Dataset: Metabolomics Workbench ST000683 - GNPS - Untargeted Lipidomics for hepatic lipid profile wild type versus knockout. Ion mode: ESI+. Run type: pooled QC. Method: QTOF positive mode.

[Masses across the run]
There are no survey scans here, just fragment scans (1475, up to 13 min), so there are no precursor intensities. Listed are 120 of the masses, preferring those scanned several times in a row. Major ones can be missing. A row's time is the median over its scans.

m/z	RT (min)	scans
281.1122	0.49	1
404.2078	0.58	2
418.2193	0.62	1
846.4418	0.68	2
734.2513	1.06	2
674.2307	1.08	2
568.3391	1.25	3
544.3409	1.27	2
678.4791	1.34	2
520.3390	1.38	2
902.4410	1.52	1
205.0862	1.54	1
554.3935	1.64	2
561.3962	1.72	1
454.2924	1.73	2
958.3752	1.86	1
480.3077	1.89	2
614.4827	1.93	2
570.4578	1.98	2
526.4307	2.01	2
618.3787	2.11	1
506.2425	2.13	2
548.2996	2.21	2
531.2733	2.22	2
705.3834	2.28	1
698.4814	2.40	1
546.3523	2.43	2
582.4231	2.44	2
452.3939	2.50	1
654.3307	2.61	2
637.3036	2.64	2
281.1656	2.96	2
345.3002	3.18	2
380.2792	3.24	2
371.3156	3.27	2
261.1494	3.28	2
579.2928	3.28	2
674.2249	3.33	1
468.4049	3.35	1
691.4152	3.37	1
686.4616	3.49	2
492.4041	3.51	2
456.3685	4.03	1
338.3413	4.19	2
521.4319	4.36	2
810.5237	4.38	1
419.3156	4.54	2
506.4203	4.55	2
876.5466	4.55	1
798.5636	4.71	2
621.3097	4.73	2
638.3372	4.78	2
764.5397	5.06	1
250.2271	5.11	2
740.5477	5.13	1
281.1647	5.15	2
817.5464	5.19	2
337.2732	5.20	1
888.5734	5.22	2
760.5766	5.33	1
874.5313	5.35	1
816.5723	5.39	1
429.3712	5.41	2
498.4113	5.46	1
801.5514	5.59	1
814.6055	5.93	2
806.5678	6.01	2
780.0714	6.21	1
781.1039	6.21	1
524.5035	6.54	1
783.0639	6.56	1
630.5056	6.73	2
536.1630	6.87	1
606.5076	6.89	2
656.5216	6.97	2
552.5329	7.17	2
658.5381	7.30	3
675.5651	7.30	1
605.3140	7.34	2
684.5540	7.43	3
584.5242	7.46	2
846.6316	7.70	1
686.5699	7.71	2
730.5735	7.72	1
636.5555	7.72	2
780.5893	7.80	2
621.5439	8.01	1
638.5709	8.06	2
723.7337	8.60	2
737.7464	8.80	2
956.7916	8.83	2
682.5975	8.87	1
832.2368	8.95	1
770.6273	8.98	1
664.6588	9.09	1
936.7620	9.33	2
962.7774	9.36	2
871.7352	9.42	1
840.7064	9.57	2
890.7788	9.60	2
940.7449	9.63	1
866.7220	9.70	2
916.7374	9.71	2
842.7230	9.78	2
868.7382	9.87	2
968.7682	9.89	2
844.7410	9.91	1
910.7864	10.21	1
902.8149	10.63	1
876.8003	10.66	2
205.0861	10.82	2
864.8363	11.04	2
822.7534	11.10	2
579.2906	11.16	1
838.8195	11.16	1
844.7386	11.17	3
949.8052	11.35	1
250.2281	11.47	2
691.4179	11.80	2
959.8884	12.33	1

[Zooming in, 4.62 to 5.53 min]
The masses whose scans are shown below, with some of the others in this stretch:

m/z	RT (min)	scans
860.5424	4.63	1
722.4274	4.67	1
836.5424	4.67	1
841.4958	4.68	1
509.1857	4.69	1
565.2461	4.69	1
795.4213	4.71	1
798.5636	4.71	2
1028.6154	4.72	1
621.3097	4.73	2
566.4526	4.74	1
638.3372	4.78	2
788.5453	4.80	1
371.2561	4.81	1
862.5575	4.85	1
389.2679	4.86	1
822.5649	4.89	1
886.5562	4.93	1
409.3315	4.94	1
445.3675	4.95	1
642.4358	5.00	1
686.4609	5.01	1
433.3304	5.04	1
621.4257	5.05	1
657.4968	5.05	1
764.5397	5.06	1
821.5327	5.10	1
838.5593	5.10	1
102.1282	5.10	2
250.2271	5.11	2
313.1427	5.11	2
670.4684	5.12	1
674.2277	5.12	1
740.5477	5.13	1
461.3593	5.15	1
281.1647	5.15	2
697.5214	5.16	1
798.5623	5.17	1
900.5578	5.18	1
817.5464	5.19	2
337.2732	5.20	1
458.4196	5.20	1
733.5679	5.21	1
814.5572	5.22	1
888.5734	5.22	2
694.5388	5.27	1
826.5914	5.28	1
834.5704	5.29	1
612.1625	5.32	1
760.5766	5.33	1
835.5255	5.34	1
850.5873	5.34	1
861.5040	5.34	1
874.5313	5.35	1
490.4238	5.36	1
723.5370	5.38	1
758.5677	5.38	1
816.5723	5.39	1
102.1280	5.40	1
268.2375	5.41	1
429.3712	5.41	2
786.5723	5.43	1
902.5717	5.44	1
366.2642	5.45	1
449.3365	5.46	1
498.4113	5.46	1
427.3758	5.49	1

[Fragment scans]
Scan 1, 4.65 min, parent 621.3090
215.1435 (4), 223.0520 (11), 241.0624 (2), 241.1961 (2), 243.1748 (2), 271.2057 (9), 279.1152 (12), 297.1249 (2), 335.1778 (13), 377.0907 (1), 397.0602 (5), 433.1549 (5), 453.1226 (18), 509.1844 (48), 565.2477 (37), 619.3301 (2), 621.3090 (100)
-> C33H51O7P2+; most likely C33H50O7P2 as [M+H]+. No structure assigned. Class: Benzene and substituted derivatives.
Peak formulas, by exact mass:
  215.1435 = C15H19O+
  223.0520 = C11H12O3P+
  241.0624 = C11H14O4P+
  271.2057 = C19H27O+
  279.1152 = C15H20O3P+
  297.1249 = C15H22O4P+
  397.0602 = C17H19O7P2+
  433.1549 = C19H31O7P2+
  453.1226 = C21H27O7P2+
  509.1844 = C25H35O7P2+
  565.2477 = C29H43O7P2+ loss of C4H8
  621.3090 = C33H51O7P2+ precursor

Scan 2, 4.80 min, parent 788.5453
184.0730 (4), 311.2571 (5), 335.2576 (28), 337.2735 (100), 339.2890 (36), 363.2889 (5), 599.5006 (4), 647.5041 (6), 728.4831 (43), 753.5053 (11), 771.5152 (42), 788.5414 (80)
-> Ion formula C42H79NO10P+; adduct and structure open. Class: Glycerophospholipids.
Peak formulas, by exact mass:
  184.0730 = C5H15NO4P+
  311.2571 = C19H35O3+
  335.2576 = C21H35O3+
  337.2735 = C21H37O3+
  339.2890 = C21H39O3+
  363.2889 = C23H39O3+
  599.5006 = C39H67O4+
  728.4831 = C39H71NO9P+ loss of C3H8O
  753.5053 = C42H74O9P+ loss of H2O + NH3
  771.5152 = C42H76O10P+ loss of NH3
  788.5414 = C42H79NO10P+ precursor

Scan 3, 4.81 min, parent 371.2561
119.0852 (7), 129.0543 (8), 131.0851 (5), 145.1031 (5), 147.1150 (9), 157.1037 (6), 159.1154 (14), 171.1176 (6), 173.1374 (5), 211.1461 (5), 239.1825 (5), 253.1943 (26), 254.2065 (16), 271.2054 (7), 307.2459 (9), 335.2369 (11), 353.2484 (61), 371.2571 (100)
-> [M+H-2H2O]+ of C24H38O5; a weak lead is 3alpha,6beta,7beta-Trihydroxy-5beta-chol-22-en-24-oic Acid, CC(C=CC(=O)O)C1CCC2C3C(O)C(O)C4CC(O)CCC4(C)C3CCC12C or something close to it. Class: Steroids and steroid derivatives.
Ranked candidates:
  3alpha,6beta,7beta-Trihydroxy-5beta-chol-22-en-24-oic Acid, CC(C=CC(=O)O)C1CCC2C3C(O)C(O)C4CC(O)CCC4(C)C3CCC12C as [M+H-2H2O]+ (23%)
  3beta-Hydroxychola-5,16,22-trien-24-oic Acid, CC(C=CC(=O)O)C1=CCC2C3CC=C4CC(O)CCC4(C)C3CCC12C as [M+H]+ (3%)
  none of these (74%)
Peak formulas, by exact mass:
  119.0852 = C9H11+
  129.0543 = C6H9O3+
  131.0851 = C10H11+
  171.1176 = C13H15+
  253.1943 = C19H25+
  271.2054 = C19H27O+
  335.2369 = C24H31O+ loss of 2 H2O
  353.2484 = C24H33O2+ loss of H2O
  371.2571 = C24H35O3+ precursor

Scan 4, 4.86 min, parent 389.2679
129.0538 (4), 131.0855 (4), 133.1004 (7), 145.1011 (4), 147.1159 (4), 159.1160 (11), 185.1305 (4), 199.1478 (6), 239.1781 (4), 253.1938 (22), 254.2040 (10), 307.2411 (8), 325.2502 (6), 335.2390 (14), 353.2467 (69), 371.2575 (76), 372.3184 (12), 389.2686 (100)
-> Appears at about the same time as scan 3, and together they fit one molecule, C24H38O5, as [M+H-2H2O]+ there and [M+H-H2O]+ here. The ion is then C24H37O4+.
Peak formulas, by exact mass:
  129.0538 = C6H9O3+
  131.0855 = C10H11+
  133.1004 = C10H13+
  145.1011 = C11H13+
  159.1160 = C12H15+
  199.1478 = C15H19+
  254.2040 = C19H26+•
  307.2411 = C23H31+
  335.2390 = C24H31O+ loss of 3 H2O
  353.2467 = C24H33O2+ loss of 2 H2O
  371.2575 = C24H35O3+ loss of H2O
  389.2686 = C24H37O4+ precursor

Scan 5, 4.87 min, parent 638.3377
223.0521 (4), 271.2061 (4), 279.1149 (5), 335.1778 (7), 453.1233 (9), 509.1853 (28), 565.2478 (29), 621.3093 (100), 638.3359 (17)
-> This mass peaks at the same time as that of scan 1, and the two masses fit one molecule, C33H50O7P2, as [M+H]+ there and [M+NH4]+ here. So this ion is probably C33H54NO7P2+.
Ranked candidates for C33H50O7P2 [M+NH4]+:
  CC(C)(C)c1ccc(OP2OCC3(CO2)COP(=O)(Oc2ccc(C(C)(C)C)cc2C(C)(C)C)OC3)c(C(C)(C)C)c1 (39%)
  none of these (61%)
Peak formulas, by exact mass:
  223.0521 = C11H12O3P+
  271.2061 = C19H27O+
  279.1149 = C15H20O3P+
  453.1233 = C21H27O7P2+
  509.1853 = C25H35O7P2+
  565.2478 = C29H43O7P2+ loss of C4H11N
  621.3093 = C33H51O7P2+ loss of NH3
  638.3359 = C33H54NO7P2+ precursor

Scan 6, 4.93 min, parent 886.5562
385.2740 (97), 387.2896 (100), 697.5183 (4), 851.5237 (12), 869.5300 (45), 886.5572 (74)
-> C50H81NO10P+; most likely C50H77O10P as [M+NH4]+. No structure assigned. Class: Glycerophospholipids.
Peak formulas, by exact mass:
  385.2740 = C25H37O3+
  387.2896 = C25H39O3+
  851.5237 = C50H76O9P+ loss of H2O + NH3
  869.5300 = C50H78O10P+ loss of NH3
  886.5572 = C50H81NO10P+ precursor

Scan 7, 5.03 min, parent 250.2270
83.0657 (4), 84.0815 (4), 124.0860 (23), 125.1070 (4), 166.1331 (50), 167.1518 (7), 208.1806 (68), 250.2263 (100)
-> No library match. No confident formula. Precursor loses C3H6 to 208.1806. Fragments with one fitting formula: 166.1331 C9H16N3+, 125.1070 C7H13N2+, 84.0815 C5H10N+.

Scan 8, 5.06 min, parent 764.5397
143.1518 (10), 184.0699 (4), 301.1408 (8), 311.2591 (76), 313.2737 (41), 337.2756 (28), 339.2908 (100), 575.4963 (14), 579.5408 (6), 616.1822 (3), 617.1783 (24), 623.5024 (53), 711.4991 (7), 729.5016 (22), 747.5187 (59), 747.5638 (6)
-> Ion formula probably C40H79NO10P+.
Peak formulas, by exact mass:
  301.1408 = C11H26O7P+
  311.2591 = C19H35O3+
  313.2737 = C19H37O3+
  337.2756 = C21H37O3+
  339.2908 = C21H39O3+
  623.5024 = C34H72O7P+
  711.4991 = C40H72O8P+ loss of 2 H2O + NH3
  747.5187 = C40H76O10P+ loss of NH3

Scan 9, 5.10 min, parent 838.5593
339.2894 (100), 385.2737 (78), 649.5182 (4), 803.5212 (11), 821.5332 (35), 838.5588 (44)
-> Ion formula probably C46H81NO10P+.
Peak formulas, by exact mass:
  339.2894 = C21H39O3+
  803.5212 = C46H76O9P+ loss of H2O + NH3
  821.5332 = C46H78O10P+ loss of NH3
  838.5588 = C46H81NO10P+ precursor

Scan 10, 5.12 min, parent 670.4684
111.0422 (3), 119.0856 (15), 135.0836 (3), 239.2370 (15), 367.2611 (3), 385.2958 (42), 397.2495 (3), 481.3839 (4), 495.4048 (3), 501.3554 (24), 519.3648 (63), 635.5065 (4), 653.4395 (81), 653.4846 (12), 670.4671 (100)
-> Ion formula probably C40H64NO7+.
Peak formulas, by exact mass:
  119.0856 = C9H11+
  239.2370 = C16H31O+
  385.2958 = C22H41O5+
  501.3554 = C31H49O5+
  653.4395 = C40H61O7+ loss of NH3
  670.4671 = C40H64NO7+ precursor

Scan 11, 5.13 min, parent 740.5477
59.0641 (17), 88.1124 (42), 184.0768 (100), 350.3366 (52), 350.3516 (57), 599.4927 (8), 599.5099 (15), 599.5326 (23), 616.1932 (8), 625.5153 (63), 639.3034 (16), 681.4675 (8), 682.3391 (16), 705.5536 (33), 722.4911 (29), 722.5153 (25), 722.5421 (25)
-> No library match. No confident formula. Precursor loses C2H8NO4P to 599.5326. Fragments with one fitting formula: 88.1124 C5H14N+.

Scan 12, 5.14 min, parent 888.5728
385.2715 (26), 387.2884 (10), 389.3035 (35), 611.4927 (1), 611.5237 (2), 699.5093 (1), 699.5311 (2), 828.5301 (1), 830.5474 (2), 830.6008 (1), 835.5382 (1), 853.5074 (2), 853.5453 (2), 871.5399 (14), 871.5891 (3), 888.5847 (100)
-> Ion formula C50H83NO10P+; adduct and structure open. Class: Glycerophospholipids.
Peak formulas, by exact mass:
  385.2715 = C18H42O6P+
  387.2884 = C25H39O3+
  389.3035 = C25H41O3+
  611.5237 = C37H71O6+
  699.5311 = C40H76O7P+
  888.5847 = C50H83NO10P+ precursor

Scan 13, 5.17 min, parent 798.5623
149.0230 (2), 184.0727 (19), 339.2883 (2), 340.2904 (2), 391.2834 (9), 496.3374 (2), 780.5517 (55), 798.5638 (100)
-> C44H81NO9P+; most likely C44H80NO9P as [M+H]+. No structure assigned.
Peak formulas, by exact mass:
  184.0727 = C5H15NO4P+
  391.2834 = C24H39O4+
  496.3374 = C24H51NO7P+
  780.5517 = C44H79NO8P+ loss of H2O
  798.5638 = C44H81NO9P+ precursor

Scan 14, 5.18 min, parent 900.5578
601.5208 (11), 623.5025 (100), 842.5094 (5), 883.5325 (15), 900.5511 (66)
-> Lipid: PI 38:6 (C47H79O13P, [M+NH4]+).
Peak formulas, by exact mass:
  601.5208 = C39H69O4+
  883.5325 = C47H80O13P+ loss of NH3
  900.5511 = C47H83NO13P+ precursor

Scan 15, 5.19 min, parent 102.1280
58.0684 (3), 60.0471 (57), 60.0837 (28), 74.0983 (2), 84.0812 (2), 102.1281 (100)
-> Ion formula probably C6H16N+.

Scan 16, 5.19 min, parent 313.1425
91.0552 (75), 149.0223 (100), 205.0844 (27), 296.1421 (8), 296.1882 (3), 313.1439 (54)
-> Ion formula C19H21O4+; adduct and structure open. This scan alone may not settle the call.

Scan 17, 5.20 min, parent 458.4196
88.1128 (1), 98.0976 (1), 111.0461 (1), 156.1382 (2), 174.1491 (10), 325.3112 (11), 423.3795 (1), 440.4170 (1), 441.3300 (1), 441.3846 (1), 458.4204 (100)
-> C27H56NO4+; most likely C27H55NO4 as [M+H]+. No structure assigned. Class: Fatty Acyls.
Ranked candidates for C27H55NO4 [M+H]+:
  CCCCCCCCCCCCCCCCCC(=O)OC(C)CN(CC(C)O)CC(C)O (in silico) (10%)
  none of these (90%)
Peak formulas, by exact mass:
  88.1128 = C5H14N+
  156.1382 = C9H18NO+
  174.1491 = C9H20NO2+
  325.3112 = C21H41O2+
  458.4204 = C27H56NO4+ precursor

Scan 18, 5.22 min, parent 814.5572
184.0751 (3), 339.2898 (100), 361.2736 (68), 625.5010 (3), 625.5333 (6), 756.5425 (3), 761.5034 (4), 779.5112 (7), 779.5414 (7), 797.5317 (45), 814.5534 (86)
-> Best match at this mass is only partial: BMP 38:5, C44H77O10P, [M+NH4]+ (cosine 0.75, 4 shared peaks). No confident formula. Precursor loses NH3 to 797.5317.

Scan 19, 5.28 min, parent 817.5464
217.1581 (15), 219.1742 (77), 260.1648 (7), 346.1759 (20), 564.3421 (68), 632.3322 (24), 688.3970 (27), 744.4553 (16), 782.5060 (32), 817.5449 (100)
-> C48H73N4O7+; most likely C48H69N3O7 as [M+NH4]+. No structure assigned.
Ranked candidates for C48H69N3O7 [M+NH4]+:
  CC(C)(C)c1cc(Cn2c(=O)n(Cc3cc(C(C)(C)C)c(O)c(C(C)(C)C)c3)c(=O)n(C(O)c3cc(C(C)(C)C)c(O)c(C(C)(C)C)c3)c2=O)cc(C(C)(C)C)c1O (in silico) (12%)
  CC(C)(C)c1cc(Cn2c(=O)n(Cc3cc(C(C)(C)C)c(O)c(C(C)(C)C)c3)c(=O)n(Cc3cc(C(C)(C)C)c(O)c(C(C)(C)CO)c3)c2=O)cc(C(C)(C)C)c1O (in silico) (4%)
  none of these (84%)
Peak formulas, by exact mass:
  217.1581 = C15H21O+
  219.1742 = C15H23O+
  260.1648 = C16H22NO2+
  346.1759 = C18H24N3O4+
  564.3421 = C33H46N3O5+
  632.3322 = C36H46N3O7+
  688.3970 = C40H54N3O7+
  744.4553 = C44H62N3O7+ loss of C4H11N
  817.5449 = C48H73N4O7+ precursor

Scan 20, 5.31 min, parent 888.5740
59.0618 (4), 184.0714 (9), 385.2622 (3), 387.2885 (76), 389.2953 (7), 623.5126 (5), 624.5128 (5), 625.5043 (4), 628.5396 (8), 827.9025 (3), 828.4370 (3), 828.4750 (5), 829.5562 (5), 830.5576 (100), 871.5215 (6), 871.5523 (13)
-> Ion formula probably C50H83NO10P+.

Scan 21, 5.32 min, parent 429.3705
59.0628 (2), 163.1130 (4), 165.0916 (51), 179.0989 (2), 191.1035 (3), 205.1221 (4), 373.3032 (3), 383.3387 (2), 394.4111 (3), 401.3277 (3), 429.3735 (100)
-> Ion formula probably C29H49O2+. This scan alone may not settle the call.
Peak formulas, by exact mass:
  165.0916 = C10H13O2+
  205.1221 = C13H17O2+
  429.3735 = C29H49O2+ precursor

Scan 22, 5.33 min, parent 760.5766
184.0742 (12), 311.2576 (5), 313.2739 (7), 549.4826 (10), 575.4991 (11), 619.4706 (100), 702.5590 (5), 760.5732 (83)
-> Ion formula probably C42H81NO8P+. The selected precursor is its M+2 isotope peak.

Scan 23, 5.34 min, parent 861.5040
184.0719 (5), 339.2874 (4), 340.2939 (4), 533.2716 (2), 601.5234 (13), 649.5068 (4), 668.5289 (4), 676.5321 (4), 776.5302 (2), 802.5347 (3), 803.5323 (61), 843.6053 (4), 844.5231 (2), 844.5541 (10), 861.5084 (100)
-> Ion formula probably C46H79KO10P+. Another ion of the same compound would help confirm this.

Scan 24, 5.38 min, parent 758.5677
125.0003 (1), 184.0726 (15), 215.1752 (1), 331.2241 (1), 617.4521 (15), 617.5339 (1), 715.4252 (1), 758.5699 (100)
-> PC 34:2, C42H80NO8P, [M+H]+; phosphatidylcholine by its class-specific fragments.
Peak formulas, by exact mass:
  125.0003 = C2H6O4P+
  184.0726 = C5H15NO4P+
  617.4521 = C34H66O7P+
  758.5699 = C42H81NO8P+ precursor

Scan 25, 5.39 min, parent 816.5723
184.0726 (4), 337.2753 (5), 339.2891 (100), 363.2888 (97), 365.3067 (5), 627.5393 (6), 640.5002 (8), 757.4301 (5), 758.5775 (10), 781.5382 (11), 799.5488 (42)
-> C44H83NO10P+; most likely C44H79O10P as [M+NH4]+. No structure assigned. Class: Glycerophospholipids.
Peak formulas, by exact mass:
  337.2753 = C21H37O3+
  339.2891 = C21H39O3+
  363.2888 = C23H39O3+
  365.3067 = C23H41O3+
  781.5382 = C44H78O9P+ loss of H2O + NH3
  799.5488 = C44H80O10P+ loss of NH3

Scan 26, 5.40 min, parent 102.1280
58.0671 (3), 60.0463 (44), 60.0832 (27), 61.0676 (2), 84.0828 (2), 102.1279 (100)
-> Ion formula probably C6H16N+.

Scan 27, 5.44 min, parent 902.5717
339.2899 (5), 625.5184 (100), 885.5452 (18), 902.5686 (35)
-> PI 38:5, C47H81O13P, [M+NH4]+; phosphatidylinositol by its class-specific fragments. Only the total of carbons and double bonds is known.
Peak formulas, by exact mass:
  339.2899 = C21H39O3+
  885.5452 = C47H82O13P+ loss of NH3
  902.5686 = C47H85NO13P+ precursor

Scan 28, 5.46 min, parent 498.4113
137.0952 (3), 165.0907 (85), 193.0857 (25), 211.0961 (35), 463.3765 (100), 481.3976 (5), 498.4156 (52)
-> C29H56NO5+; most likely C29H52O5 as [M+NH4]+. No structure assigned.
Peak formulas, by exact mass:
  165.0907 = C10H13O2+
  193.0857 = C11H13O3+
  211.0961 = C11H15O4+
  463.3765 = C29H51O4+ loss of H2O + NH3
  498.4156 = C29H56NO5+ precursor

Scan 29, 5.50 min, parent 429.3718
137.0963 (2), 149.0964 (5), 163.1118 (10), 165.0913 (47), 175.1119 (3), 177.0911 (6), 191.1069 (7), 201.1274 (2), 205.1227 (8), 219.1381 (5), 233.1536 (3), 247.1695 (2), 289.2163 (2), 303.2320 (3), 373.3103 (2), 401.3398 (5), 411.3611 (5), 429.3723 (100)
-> Ion formula C29H49O2+; adduct and structure open.
Peak formulas, by exact mass:
  137.0963 = C9H13O+
  149.0964 = C10H13O+
  163.1118 = C11H15O+
  165.0913 = C10H13O2+
  175.1119 = C12H15O+
  177.0911 = C11H13O2+
  191.1069 = C12H15O2+
  201.1274 = C14H17O+
  205.1227 = C13H17O2+
  219.1381 = C14H19O2+
  233.1536 = C15H21O2+
  289.2163 = C19H29O2+
  303.2320 = C20H31O2+
  373.3103 = C25H41O2+ loss of C4H8
  401.3398 = C27H45O2+ loss of C2H4
  411.3611 = C29H47O+ loss of H2O
  429.3723 = C29H49O2+ precursor

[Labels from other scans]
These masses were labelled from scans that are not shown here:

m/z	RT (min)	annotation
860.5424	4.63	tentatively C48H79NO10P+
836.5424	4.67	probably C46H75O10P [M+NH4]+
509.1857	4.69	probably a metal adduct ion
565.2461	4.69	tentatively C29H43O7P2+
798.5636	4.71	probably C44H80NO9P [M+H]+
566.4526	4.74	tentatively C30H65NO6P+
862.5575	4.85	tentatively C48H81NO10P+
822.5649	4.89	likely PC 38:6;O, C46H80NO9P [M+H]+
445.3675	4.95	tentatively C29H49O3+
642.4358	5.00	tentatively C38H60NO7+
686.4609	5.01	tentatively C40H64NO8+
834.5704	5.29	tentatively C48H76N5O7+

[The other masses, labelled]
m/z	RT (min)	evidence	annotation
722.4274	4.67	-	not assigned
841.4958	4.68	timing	probably [M+Na]+ of the molecule that gives 836.5424 (C46H75O10P)
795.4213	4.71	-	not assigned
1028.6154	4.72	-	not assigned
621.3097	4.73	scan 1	probably C33H50O7P2 [M+H]+
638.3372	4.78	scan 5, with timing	probably [M+NH4]+ of the molecule that gives 621.3097 (C33H50O7P2)
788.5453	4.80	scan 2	C42H79NO10P+
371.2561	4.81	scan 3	tentatively 3alpha,6beta,7beta-Trihydroxy-5beta-chol-22-en-24-oic Acid or an isomer, C24H38O5 [M+H-2H2O]+
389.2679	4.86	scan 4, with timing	probably [M+H-H2O]+ of the molecule that gives 371.2561 (C24H38O5)
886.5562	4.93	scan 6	probably C50H77O10P [M+NH4]+
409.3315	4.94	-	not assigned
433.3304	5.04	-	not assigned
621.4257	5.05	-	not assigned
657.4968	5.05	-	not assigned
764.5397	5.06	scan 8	tentatively C40H79NO10P+
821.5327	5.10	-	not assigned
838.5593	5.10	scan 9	tentatively C46H81NO10P+
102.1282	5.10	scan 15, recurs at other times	tentatively C6H16N+ (perhaps background, or a peak's tail)
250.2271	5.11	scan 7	not assigned
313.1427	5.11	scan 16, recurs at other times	probably C19H21O4+ (perhaps background, or a peak's tail)
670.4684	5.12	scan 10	tentatively C40H64NO7+
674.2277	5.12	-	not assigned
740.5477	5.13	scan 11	not assigned
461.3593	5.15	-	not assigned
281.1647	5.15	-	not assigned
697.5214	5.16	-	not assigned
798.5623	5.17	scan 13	probably C44H80NO9P [M+H]+
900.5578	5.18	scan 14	PI 38:6, C47H79O13P [M+NH4]+
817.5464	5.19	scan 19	probably C48H69N3O7 [M+NH4]+
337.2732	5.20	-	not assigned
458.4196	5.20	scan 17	probably C27H55NO4 [M+H]+
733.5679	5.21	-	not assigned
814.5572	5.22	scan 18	not assigned
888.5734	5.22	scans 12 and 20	C50H83NO10P+
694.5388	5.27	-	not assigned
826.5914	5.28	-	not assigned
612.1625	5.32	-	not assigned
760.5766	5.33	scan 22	perhaps an isotope peak of C42H81NO8P+
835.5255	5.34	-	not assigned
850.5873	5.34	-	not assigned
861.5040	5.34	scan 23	tentatively C46H79KO10P+
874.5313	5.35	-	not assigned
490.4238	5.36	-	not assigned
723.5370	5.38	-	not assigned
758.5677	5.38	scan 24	PC 34:2, C42H80NO8P [M+H]+
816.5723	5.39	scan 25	probably C44H79O10P [M+NH4]+
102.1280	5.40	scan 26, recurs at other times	tentatively C6H16N+ (perhaps background, or a peak's tail)
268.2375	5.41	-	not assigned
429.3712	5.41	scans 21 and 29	tentatively C29H49O2+
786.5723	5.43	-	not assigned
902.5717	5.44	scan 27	PI 38:5, C47H81O13P [M+NH4]+
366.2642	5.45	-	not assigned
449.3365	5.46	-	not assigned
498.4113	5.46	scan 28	probably C29H52O5 [M+NH4]+
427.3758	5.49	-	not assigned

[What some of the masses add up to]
- At 4.67 min, 2 masses probably come from one molecule, C46H75O10P: 836.5424 [M+NH4]+ and 841.4958 [M+Na]+.
- At 4.73 min, 2 masses probably come from one molecule, C33H50O7P2: 621.3097 [M+H]+ and 638.3372 [M+NH4]+.
- At 4.81 min, 2 masses probably come from one molecule, tentatively 3alpha,6beta,7beta-Trihydroxy-5beta-chol-22-en-24-oic Acid or an isomer (C24H38O5): 371.2561 [M+H-2H2O]+ and 389.2679 [M+H-H2O]+.